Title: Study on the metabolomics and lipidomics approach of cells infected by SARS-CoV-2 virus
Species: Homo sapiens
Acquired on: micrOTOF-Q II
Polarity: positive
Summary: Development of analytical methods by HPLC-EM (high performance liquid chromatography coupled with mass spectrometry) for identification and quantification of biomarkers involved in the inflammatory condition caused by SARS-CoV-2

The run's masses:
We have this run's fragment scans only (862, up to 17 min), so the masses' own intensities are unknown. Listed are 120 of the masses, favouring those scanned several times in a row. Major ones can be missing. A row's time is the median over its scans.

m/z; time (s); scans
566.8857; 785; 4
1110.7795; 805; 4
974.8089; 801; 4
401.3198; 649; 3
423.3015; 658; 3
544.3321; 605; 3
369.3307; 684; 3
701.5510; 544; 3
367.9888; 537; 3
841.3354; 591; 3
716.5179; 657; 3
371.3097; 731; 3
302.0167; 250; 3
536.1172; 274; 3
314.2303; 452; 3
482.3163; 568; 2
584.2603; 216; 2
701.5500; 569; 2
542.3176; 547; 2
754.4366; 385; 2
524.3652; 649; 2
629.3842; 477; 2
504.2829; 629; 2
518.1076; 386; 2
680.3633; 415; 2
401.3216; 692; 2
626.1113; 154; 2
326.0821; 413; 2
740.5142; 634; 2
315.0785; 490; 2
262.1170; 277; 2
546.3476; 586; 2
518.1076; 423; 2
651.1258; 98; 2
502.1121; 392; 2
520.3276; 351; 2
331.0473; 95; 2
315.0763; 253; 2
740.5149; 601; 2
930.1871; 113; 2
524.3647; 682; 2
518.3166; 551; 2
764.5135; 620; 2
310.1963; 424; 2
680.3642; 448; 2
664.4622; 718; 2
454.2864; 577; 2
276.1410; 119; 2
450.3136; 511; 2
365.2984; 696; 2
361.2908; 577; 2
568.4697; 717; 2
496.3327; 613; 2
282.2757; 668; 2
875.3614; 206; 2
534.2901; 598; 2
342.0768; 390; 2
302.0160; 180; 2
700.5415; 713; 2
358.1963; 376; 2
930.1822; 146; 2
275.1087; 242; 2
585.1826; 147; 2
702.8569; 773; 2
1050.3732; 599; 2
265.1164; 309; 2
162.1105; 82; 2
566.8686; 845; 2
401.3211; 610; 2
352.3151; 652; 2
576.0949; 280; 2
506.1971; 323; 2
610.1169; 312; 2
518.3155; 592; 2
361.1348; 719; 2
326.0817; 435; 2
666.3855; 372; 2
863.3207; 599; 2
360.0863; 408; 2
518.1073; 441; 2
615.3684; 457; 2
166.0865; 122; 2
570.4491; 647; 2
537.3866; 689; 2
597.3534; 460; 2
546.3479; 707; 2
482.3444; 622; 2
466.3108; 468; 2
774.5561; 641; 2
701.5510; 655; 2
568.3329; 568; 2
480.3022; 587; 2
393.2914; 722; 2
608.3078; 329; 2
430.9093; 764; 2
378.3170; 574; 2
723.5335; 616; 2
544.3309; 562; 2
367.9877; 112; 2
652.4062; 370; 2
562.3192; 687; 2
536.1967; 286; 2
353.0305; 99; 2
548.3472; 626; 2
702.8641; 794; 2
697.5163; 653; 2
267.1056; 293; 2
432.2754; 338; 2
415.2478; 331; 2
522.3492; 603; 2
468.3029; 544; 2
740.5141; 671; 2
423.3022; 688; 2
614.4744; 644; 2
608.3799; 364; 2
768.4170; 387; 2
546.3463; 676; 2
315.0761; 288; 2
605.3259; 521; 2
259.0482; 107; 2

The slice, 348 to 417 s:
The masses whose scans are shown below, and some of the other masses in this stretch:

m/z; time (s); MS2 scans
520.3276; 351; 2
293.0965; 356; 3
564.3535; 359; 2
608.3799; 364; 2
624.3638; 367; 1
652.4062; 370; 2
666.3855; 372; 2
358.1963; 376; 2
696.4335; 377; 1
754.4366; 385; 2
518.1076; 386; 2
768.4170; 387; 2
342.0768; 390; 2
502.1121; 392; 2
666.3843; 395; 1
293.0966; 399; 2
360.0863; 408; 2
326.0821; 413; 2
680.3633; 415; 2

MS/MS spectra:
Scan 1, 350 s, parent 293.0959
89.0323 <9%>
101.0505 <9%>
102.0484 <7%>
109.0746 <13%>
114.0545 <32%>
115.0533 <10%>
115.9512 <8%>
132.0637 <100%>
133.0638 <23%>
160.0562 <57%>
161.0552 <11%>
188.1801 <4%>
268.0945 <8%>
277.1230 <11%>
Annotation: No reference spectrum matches. Formula: undetermined. Losses from the precursor: C5H8O4 to 161.0552. Fragments with one fitting formula: 132.0637 C5H10NO3+, 115.0533 C9H7+, 114.0545 C5H8NO2+, 109.0746 C6H9N2+.

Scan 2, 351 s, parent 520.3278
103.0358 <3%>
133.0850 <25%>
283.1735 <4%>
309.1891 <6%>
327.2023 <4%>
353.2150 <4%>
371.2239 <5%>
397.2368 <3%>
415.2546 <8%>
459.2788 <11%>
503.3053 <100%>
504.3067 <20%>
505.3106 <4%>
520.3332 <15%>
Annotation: [M+NH4]+ of C22H46O12, probably undecaethylene glycol, OCCOCCOCCOCCOCCOCCOCCOCCOCCOCCOCCO. Confidence 0.84.
Assigned peaks: m/z 133.0850 C6H13O3+ (piece *CCOCCOCCO); m/z 371.2239 C16H35O9+ (piece *OCCOCCOCCOCCOCCOCCOCCOCCO); m/z 459.2788 C20H43O11+ (piece *OCCOCCOCCOCCOCCOCCOCCOCCOCCOCCO); m/z 503.3053 C22H47O12+ loss of NH3; m/z 520.3332 C22H50NO12+ (precursor)
Possible structures for C22H46O12 [M+NH4]+ (probability): 0.84 undecaethylene glycol, OCCOCCOCCOCCOCCOCCOCCOCCOCCOCCOCCO; 0.16 none of these

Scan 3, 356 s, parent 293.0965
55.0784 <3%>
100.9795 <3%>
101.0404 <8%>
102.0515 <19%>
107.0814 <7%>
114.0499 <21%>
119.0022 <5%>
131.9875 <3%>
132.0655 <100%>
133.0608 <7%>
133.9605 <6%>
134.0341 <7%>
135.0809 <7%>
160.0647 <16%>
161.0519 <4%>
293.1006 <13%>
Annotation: [M+H]+ of C10H16N2O8; best candidate, uncertain: EDTA, O=C(O)CN(CCN(CC(=O)O)CC(=O)O)CC(=O)O. This scan alone may not settle the call. Confidence 0.53.
Assigned peaks: m/z 107.0814 C3H11N2O2+ loss of C7H6O6; m/z 132.0655 C5H10NO3+ loss of C5H7NO5; m/z 133.0608 C4H9N2O3+ loss of C6H8O5
Possible structures for C10H16N2O8 [M+H]+ (probability): 0.53 EDTA, O=C(O)CN(CCN(CC(=O)O)CC(=O)O)CC(=O)O; 0.47 none of these

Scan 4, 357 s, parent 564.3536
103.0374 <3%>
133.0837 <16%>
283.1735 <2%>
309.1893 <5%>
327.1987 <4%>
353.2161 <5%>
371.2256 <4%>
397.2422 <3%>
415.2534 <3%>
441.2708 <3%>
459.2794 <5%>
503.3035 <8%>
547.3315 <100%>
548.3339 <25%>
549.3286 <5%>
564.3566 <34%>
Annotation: [M+NH4]+ of C24H50O13, probably dodecaethylene glycol, OCCOCCOCCOCCOCCOCCOCCOCCOCCOCCOCCOCCO. Confidence 0.80.
Assigned peaks: m/z 309.1893 C14H29O7+ (piece *CCOCCOCCOCCOCCOCCOCCO); m/z 371.2256 C16H35O9+ (piece *OCCOCCOCCOCCOCCOCCOCCOCCO); m/z 503.3035 C22H47O12+ (piece *OCCOCCOCCOCCOCCOCCOCCOCCOCCOCCOCCO); m/z 547.3315 C24H51O13+ loss of NH3; m/z 564.3566 C24H54NO13+ (precursor)
Possible structures for C24H50O13 [M+NH4]+ (probability): 0.80 dodecaethylene glycol, OCCOCCOCCOCCOCCOCCOCCOCCOCCOCCOCCOCCO; 0.20 none of these

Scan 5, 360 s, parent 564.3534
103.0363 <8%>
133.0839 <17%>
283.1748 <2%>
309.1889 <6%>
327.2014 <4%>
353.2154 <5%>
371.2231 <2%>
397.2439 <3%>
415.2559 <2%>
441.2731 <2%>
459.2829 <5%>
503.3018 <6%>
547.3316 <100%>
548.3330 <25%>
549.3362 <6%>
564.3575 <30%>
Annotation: [M+NH4]+ of C24H50O13, probably dodecaethylene glycol, OCCOCCOCCOCCOCCOCCOCCOCCOCCOCCOCCOCCO. Confidence 0.81.
Assigned peaks: m/z 309.1889 C14H29O7+ (piece *CCOCCOCCOCCOCCOCCOCCO); m/z 503.3018 C22H47O12+ (piece *OCCOCCOCCOCCOCCOCCOCCOCCOCCOCCOCCO); m/z 547.3316 C24H51O13+ loss of NH3; m/z 564.3575 C24H54NO13+ (precursor)
Possible structures for C24H50O13 [M+NH4]+ (probability): 0.81 dodecaethylene glycol, OCCOCCOCCOCCOCCOCCOCCOCCOCCOCCOCCOCCO; 0.19 none of these

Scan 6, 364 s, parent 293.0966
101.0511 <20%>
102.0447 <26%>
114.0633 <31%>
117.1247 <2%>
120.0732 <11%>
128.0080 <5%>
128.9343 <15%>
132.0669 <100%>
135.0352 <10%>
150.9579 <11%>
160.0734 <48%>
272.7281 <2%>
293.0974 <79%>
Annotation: The ion is C10H17N2O8+. This scan alone may not settle the call.

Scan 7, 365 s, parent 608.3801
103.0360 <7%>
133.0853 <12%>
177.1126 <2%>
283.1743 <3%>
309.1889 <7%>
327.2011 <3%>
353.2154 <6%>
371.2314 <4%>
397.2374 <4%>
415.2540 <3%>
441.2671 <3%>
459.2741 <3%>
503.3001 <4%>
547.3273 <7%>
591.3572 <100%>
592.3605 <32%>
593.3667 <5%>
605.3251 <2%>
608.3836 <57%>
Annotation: [M+NH4]+ of C26H54O14, probably HO-PEG13-OH, OCCOCCOCCOCCOCCOCCOCCOCCOCCOCCOCCOCCOCCO. Confidence 0.75.
Assigned peaks: m/z 133.0853 C6H13O3+ (piece *CCOCCOCCO); m/z 309.1889 C14H29O7+ (piece *CCOCCOCCOCCOCCOCCOCCO); m/z 503.3001 C22H47O12+ (piece *OCCOCCOCCOCCOCCOCCOCCOCCOCCOCCOCCO); m/z 547.3273 C24H51O13+ (piece *OCCOCCOCCOCCOCCOCCOCCOCCOCCOCCOCCOCCO); m/z 591.3572 C26H55O14+ loss of NH3; m/z 608.3836 C26H58NO14+ (precursor)
Possible structures for C26H54O14 [M+NH4]+ (probability): 0.75 HO-PEG13-OH, OCCOCCOCCOCCOCCOCCOCCOCCOCCOCCOCCOCCOCCO; 0.25 none of these

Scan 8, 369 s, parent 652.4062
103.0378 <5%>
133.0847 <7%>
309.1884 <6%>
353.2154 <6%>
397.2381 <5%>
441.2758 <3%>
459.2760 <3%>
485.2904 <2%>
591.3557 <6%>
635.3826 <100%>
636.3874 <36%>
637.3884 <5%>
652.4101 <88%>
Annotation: [M+NH4]+ of C28H58O15, probably HO-PEG14-OH, OCCOCCOCCOCCOCCOCCOCCOCCOCCOCCOCCOCCOCCOCCO. Confidence 0.77. Class: Organooxygen compounds.
Assigned peaks: m/z 103.0378 C4H7O3+; m/z 133.0847 C6H13O3+ (piece *CCOCCOCCO); m/z 309.1884 C14H29O7+ (piece *CCOCCOCCOCCOCCOCCOCCO); m/z 353.2154 C16H33O8+ (piece *CCOCCOCCOCCOCCOCCOCCOCCO); m/z 591.3557 C26H55O14+ (piece *OCCOCCOCCOCCOCCOCCOCCOCCOCCOCCOCCOCCOCCO); m/z 635.3826 C28H59O15+ loss of NH3; m/z 652.4101 C28H62NO15+ (precursor)
Possible structures for C28H58O15 [M+NH4]+ (probability): 0.77 HO-PEG14-OH, OCCOCCOCCOCCOCCOCCOCCOCCOCCOCCOCCOCCOCCOCCO; 0.23 none of these

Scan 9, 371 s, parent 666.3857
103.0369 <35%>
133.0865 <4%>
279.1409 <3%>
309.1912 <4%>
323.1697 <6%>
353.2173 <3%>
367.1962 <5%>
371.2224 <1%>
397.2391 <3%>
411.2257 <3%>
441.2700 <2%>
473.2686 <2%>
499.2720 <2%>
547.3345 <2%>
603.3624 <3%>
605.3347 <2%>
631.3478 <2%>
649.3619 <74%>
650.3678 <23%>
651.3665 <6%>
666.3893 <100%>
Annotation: Ion formula probably C28H60NO16+. Confidence 0.53.
Assigned peaks: m/z 323.1697 C14H27O8+; m/z 649.3619 C28H57O16+ loss of NH3; m/z 666.3893 C28H60NO16+ (precursor)

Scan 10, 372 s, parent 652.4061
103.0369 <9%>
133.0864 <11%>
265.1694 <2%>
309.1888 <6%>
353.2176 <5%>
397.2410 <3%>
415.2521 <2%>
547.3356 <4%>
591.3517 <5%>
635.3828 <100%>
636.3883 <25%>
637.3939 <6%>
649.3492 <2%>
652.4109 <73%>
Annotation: [M+NH4]+ of C28H58O15, probably HO-PEG14-OH, OCCOCCOCCOCCOCCOCCOCCOCCOCCOCCOCCOCCOCCOCCO. Confidence 0.78.
Assigned peaks: m/z 309.1888 C14H29O7+ (piece *CCOCCOCCOCCOCCOCCOCCO); m/z 591.3517 C26H55O14+ (piece *OCCOCCOCCOCCOCCOCCOCCOCCOCCOCCOCCOCCOCCO); m/z 635.3828 C28H59O15+ loss of NH3; m/z 652.4109 C28H62NO15+ (precursor)
Possible structures for C28H58O15 [M+NH4]+ (probability): 0.78 HO-PEG14-OH, OCCOCCOCCOCCOCCOCCOCCOCCOCCOCCOCCOCCOCCOCCO; 0.22 none of these

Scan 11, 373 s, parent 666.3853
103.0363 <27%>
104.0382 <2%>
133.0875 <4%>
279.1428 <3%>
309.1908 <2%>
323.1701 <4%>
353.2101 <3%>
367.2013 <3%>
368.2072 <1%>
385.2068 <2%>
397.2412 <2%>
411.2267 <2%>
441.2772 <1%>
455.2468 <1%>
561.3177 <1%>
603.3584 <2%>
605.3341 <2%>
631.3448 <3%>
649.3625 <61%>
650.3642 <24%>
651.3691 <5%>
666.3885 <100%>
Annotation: Ion formula probably C28H60NO16+. Confidence 0.53.
Assigned peaks: m/z 279.1428 C12H23O7+; m/z 353.2101 C23H29O3+; m/z 649.3625 C28H57O16+ loss of NH3; m/z 666.3885 C28H60NO16+ (precursor)

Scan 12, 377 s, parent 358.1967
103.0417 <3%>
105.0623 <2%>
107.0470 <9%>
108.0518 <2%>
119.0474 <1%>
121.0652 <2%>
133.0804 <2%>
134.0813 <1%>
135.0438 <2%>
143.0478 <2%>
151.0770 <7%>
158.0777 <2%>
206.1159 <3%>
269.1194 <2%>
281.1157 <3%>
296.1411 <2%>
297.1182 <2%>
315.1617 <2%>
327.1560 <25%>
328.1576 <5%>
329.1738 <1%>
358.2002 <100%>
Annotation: Ion formula probably C21H28NO4+. Confidence 0.87.
Assigned peaks: m/z 103.0417 C7H5N+•; m/z 119.0474 C8H7O+; m/z 134.0813 C5H12NO3+; m/z 135.0438 C8H7O2+; m/z 143.0478 C10H7O+; m/z 206.1159 C12H16NO2+ loss of C9H12O2; m/z 281.1157 C18H17O3+; m/z 327.1560 C20H23O4+ loss of CH5N; m/z 329.1738 C20H25O4+ loss of CH3N; m/z 358.2002 C21H28NO4+ (precursor)

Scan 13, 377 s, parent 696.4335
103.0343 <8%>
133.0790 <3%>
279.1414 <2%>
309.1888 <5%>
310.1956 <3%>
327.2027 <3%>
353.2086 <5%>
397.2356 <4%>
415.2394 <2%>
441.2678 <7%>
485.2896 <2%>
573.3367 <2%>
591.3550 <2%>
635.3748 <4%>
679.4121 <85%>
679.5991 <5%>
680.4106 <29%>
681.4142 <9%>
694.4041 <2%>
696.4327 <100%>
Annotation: Ion formula probably C30H66NO16+.

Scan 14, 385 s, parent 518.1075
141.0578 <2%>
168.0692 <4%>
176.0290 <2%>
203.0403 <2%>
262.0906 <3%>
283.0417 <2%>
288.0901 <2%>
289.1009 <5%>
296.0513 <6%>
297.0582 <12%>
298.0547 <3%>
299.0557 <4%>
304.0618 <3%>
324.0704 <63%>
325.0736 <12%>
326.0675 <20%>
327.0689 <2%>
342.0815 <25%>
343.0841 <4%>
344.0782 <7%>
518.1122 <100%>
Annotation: The ion is C24H22ClFN3O7+. This scan alone may not settle the call.

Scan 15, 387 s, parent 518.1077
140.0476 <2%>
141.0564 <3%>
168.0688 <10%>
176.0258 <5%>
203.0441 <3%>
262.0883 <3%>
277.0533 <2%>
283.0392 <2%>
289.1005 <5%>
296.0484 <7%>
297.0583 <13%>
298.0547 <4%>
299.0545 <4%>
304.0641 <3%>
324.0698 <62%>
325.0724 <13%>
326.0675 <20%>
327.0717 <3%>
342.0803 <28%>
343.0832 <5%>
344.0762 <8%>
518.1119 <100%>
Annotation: The ion is C24H22ClFN3O7+.

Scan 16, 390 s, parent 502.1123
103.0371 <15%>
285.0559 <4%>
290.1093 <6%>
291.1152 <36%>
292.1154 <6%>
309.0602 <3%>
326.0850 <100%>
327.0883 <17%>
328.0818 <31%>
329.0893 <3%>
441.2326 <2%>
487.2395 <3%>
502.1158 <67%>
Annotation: [M+H]+ of C24H21ClFN3O6; best candidate, uncertain: Cc1n2c(c[n+]1C1OC(C(=O)[O-])C(O)C(O)C1O)CN=C(c1ccccc1F)c1cc(Cl)ccc1-2. Confidence 0.68.
Assigned peaks: m/z 290.1093 C17H18ClFN+; m/z 292.1154 C15H18NO5+; m/z 502.1158 C24H22ClFN3O6+ (precursor)
Possible structures for C24H21ClFN3O6 [M+H]+ (probability): 0.68 Cc1n2c(c[n+]1C1OC(C(=O)[O-])C(O)C(O)C1O)CN=C(c1ccccc1F)c1cc(Cl)ccc1-2; 0.32 none of these

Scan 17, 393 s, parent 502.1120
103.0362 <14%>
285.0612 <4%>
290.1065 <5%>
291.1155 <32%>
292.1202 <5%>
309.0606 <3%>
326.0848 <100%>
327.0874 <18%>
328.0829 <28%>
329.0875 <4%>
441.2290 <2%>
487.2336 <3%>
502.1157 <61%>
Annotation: [M+H]+ of C24H21ClFN3O6; best candidate, uncertain: Cc1n2c(c[n+]1C1OC(C(=O)[O-])C(O)C(O)C1O)CN=C(c1ccccc1F)c1cc(Cl)ccc1-2. Confidence 0.68.
Possible structures for C24H21ClFN3O6 [M+H]+ (probability): 0.68 Cc1n2c(c[n+]1C1OC(C(=O)[O-])C(O)C(O)C1O)CN=C(c1ccccc1F)c1cc(Cl)ccc1-2; 0.32 none of these

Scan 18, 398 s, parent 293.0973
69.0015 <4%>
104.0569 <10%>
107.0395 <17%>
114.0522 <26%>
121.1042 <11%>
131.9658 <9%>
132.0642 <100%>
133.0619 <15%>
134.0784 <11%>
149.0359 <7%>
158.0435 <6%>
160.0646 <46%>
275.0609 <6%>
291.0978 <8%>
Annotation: [M+H]+ of C10H16N2O8; probably EDTA, O=C(O)CN(CCN(CC(=O)O)CC(=O)O)CC(=O)O or a near isomer.

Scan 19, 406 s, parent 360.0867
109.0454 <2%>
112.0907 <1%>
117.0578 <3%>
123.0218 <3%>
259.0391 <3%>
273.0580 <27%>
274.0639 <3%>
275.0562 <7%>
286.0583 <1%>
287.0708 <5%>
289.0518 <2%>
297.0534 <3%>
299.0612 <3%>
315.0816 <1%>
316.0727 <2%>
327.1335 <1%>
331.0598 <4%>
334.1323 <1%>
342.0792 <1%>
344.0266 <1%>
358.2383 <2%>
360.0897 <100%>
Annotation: Ion formula probably C12H19NNaO10+. Confidence 0.60.
Assigned peaks: m/z 287.0708 C10H16NaO8+ loss of C2H3NO2; m/z 331.0598 C11H16NaO10+ loss of CH3N; m/z 360.0897 C12H19NNaO10+ (precursor)

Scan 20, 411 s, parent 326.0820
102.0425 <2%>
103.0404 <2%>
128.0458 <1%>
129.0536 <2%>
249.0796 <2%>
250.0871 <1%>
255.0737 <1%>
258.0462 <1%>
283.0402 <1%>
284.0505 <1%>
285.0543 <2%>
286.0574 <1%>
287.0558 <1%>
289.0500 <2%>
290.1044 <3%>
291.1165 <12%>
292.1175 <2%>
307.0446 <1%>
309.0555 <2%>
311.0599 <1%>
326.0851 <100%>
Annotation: [M+H]+ of C18H13ClFN3; best candidate, uncertain: Midazolam, Cc1ncc2n1-c1ccc(Cl)cc1C(c1ccccc1F)=NC2. Confidence 0.62.
Assigned peaks: m/z 103.0404 C7H5N+•; m/z 249.0796 C16H10FN2+ loss of C2H4ClN; m/z 258.0462 C15H10ClFN+ loss of C3H4N2; m/z 283.0402 C16H9ClFN2+ loss of C2H5N; m/z 291.1165 C18H14FN3+•; m/z 309.0555 C18H11ClFN2+ loss of NH3; m/z 326.0851 C18H14ClFN3+ (precursor)
Possible structures for C18H13ClFN3 [M+H]+ (probability): 0.62 Midazolam, Cc1ncc2n1-c1ccc(Cl)cc1C(c1ccccc1F)=NC2; 0.04 Cc1cc2n(n1)-c1ccc(Cl)cc1C(c1ccccc1F)=NC2 (in silico); 0.34 none of these

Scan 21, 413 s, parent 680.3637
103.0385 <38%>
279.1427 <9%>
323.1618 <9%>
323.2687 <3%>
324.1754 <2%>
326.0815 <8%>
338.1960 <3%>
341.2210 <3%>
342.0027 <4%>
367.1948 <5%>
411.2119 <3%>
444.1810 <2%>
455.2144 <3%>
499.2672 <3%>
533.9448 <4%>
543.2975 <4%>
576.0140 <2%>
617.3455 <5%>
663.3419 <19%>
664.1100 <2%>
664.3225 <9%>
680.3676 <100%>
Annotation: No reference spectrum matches. Formula: undetermined. Losses from the precursor: NH3 to 663.3419. Fragments with one fitting formula: 103.0385 C4H7O3+.

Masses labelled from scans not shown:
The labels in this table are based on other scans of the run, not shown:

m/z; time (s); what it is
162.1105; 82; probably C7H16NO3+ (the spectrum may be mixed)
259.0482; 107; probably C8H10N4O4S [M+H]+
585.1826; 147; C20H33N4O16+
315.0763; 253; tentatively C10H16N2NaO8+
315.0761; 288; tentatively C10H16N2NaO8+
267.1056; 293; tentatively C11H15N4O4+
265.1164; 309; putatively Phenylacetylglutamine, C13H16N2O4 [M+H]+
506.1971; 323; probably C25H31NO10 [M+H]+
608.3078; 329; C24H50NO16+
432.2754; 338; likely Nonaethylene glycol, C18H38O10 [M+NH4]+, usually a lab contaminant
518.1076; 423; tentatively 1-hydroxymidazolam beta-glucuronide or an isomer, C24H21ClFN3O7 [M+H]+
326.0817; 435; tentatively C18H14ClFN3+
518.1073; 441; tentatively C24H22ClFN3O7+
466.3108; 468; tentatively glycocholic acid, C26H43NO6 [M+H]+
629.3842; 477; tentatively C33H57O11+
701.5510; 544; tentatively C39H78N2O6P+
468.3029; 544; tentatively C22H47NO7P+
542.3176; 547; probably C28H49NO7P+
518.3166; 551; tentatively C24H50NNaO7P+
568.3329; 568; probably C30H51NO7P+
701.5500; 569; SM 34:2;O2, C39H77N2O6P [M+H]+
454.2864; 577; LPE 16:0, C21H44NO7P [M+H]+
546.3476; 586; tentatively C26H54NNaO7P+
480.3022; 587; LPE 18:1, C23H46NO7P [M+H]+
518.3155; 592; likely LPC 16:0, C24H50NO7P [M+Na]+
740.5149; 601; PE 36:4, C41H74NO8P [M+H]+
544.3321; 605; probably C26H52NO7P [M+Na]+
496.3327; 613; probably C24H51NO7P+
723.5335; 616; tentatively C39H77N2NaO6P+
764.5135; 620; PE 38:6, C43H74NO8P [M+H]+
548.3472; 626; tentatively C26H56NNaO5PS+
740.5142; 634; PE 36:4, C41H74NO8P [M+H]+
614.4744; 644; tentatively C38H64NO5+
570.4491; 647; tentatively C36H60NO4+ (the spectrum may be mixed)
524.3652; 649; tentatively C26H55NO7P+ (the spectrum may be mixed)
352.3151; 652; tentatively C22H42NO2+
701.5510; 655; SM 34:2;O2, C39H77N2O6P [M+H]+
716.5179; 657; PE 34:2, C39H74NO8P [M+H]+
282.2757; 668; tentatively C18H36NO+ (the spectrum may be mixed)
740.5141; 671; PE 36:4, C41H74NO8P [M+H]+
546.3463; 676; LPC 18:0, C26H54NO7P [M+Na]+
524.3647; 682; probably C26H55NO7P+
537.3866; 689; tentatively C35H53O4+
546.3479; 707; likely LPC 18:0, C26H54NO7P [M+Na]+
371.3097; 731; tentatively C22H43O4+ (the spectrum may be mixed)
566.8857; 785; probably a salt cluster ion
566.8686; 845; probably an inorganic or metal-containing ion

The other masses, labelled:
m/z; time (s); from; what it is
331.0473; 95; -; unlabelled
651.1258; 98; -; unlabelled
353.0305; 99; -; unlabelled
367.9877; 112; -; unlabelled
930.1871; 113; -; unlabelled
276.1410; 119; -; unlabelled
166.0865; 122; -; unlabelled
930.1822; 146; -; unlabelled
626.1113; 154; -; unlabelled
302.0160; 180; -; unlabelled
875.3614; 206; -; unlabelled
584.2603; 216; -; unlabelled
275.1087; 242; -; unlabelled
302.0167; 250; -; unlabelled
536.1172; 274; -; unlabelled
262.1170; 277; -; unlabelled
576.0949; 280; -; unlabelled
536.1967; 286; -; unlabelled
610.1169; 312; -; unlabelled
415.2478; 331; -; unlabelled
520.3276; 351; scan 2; likely undecaethylene glycol, C22H46O12 [M+NH4]+, usually a lab contaminant
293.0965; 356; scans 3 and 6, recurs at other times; tentatively EDTA, C10H16N2O8 [M+H]+, usually a lab contaminant (perhaps background, or a peak's tail)
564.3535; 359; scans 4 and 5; likely dodecaethylene glycol, C24H50O13 [M+NH4]+, usually a lab contaminant
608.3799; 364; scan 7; likely HO-PEG13-OH, C26H54O14 [M+NH4]+, usually a lab contaminant
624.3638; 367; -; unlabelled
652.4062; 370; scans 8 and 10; likely HO-PEG14-OH, C28H58O15 [M+NH4]+, usually a lab contaminant
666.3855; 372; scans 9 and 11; tentatively C28H60NO16+
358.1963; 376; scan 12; tentatively C21H28NO4+
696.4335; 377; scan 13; tentatively C30H66NO16+, in a PEG-type series, so probably a contaminant
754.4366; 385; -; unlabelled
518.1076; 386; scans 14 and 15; probably C24H22ClFN3O7+
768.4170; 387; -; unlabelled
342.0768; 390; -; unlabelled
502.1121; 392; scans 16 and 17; tentatively Cc1n2c(c[n+]1C1OC(C(=O)[O-])C(O)C(O)C1O)CN=C(c1ccccc1F)c1cc(Cl)ccc1-2, C24H21ClFN3O6 [M+H]+
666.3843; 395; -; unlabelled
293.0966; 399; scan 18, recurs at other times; likely EDTA or an isomer, C10H16N2O8 [M+H]+, usually a lab contaminant (perhaps background, or a peak's tail)
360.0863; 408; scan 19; tentatively C12H19NNaO10+
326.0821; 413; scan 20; tentatively Midazolam, C18H13ClFN3 [M+H]+
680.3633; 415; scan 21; unlabelled
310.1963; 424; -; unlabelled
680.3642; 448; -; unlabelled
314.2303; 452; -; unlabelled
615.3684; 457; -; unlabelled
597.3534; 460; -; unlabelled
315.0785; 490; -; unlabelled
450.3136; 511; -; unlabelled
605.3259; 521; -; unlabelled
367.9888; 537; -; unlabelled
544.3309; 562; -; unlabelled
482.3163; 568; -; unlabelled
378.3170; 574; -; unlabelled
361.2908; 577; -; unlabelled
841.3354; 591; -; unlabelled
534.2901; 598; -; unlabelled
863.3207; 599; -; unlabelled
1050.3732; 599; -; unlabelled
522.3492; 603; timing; probably [M+H]+ of the molecule that gives 544.3321 (C26H52NO7P)
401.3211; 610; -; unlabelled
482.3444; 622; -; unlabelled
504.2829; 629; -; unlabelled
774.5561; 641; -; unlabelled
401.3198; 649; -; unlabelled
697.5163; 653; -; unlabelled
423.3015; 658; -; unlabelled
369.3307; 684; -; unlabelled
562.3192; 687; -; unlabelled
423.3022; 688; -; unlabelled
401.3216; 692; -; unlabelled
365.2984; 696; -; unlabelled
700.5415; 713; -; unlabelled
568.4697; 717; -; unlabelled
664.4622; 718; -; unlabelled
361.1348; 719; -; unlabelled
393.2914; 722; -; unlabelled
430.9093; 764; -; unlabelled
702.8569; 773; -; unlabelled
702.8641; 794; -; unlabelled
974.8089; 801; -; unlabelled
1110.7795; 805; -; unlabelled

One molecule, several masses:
- At 605 s, 2 masses probably come from one molecule, C26H52NO7P: 544.3321 [M+Na]+ and 522.3492 [M+H]+.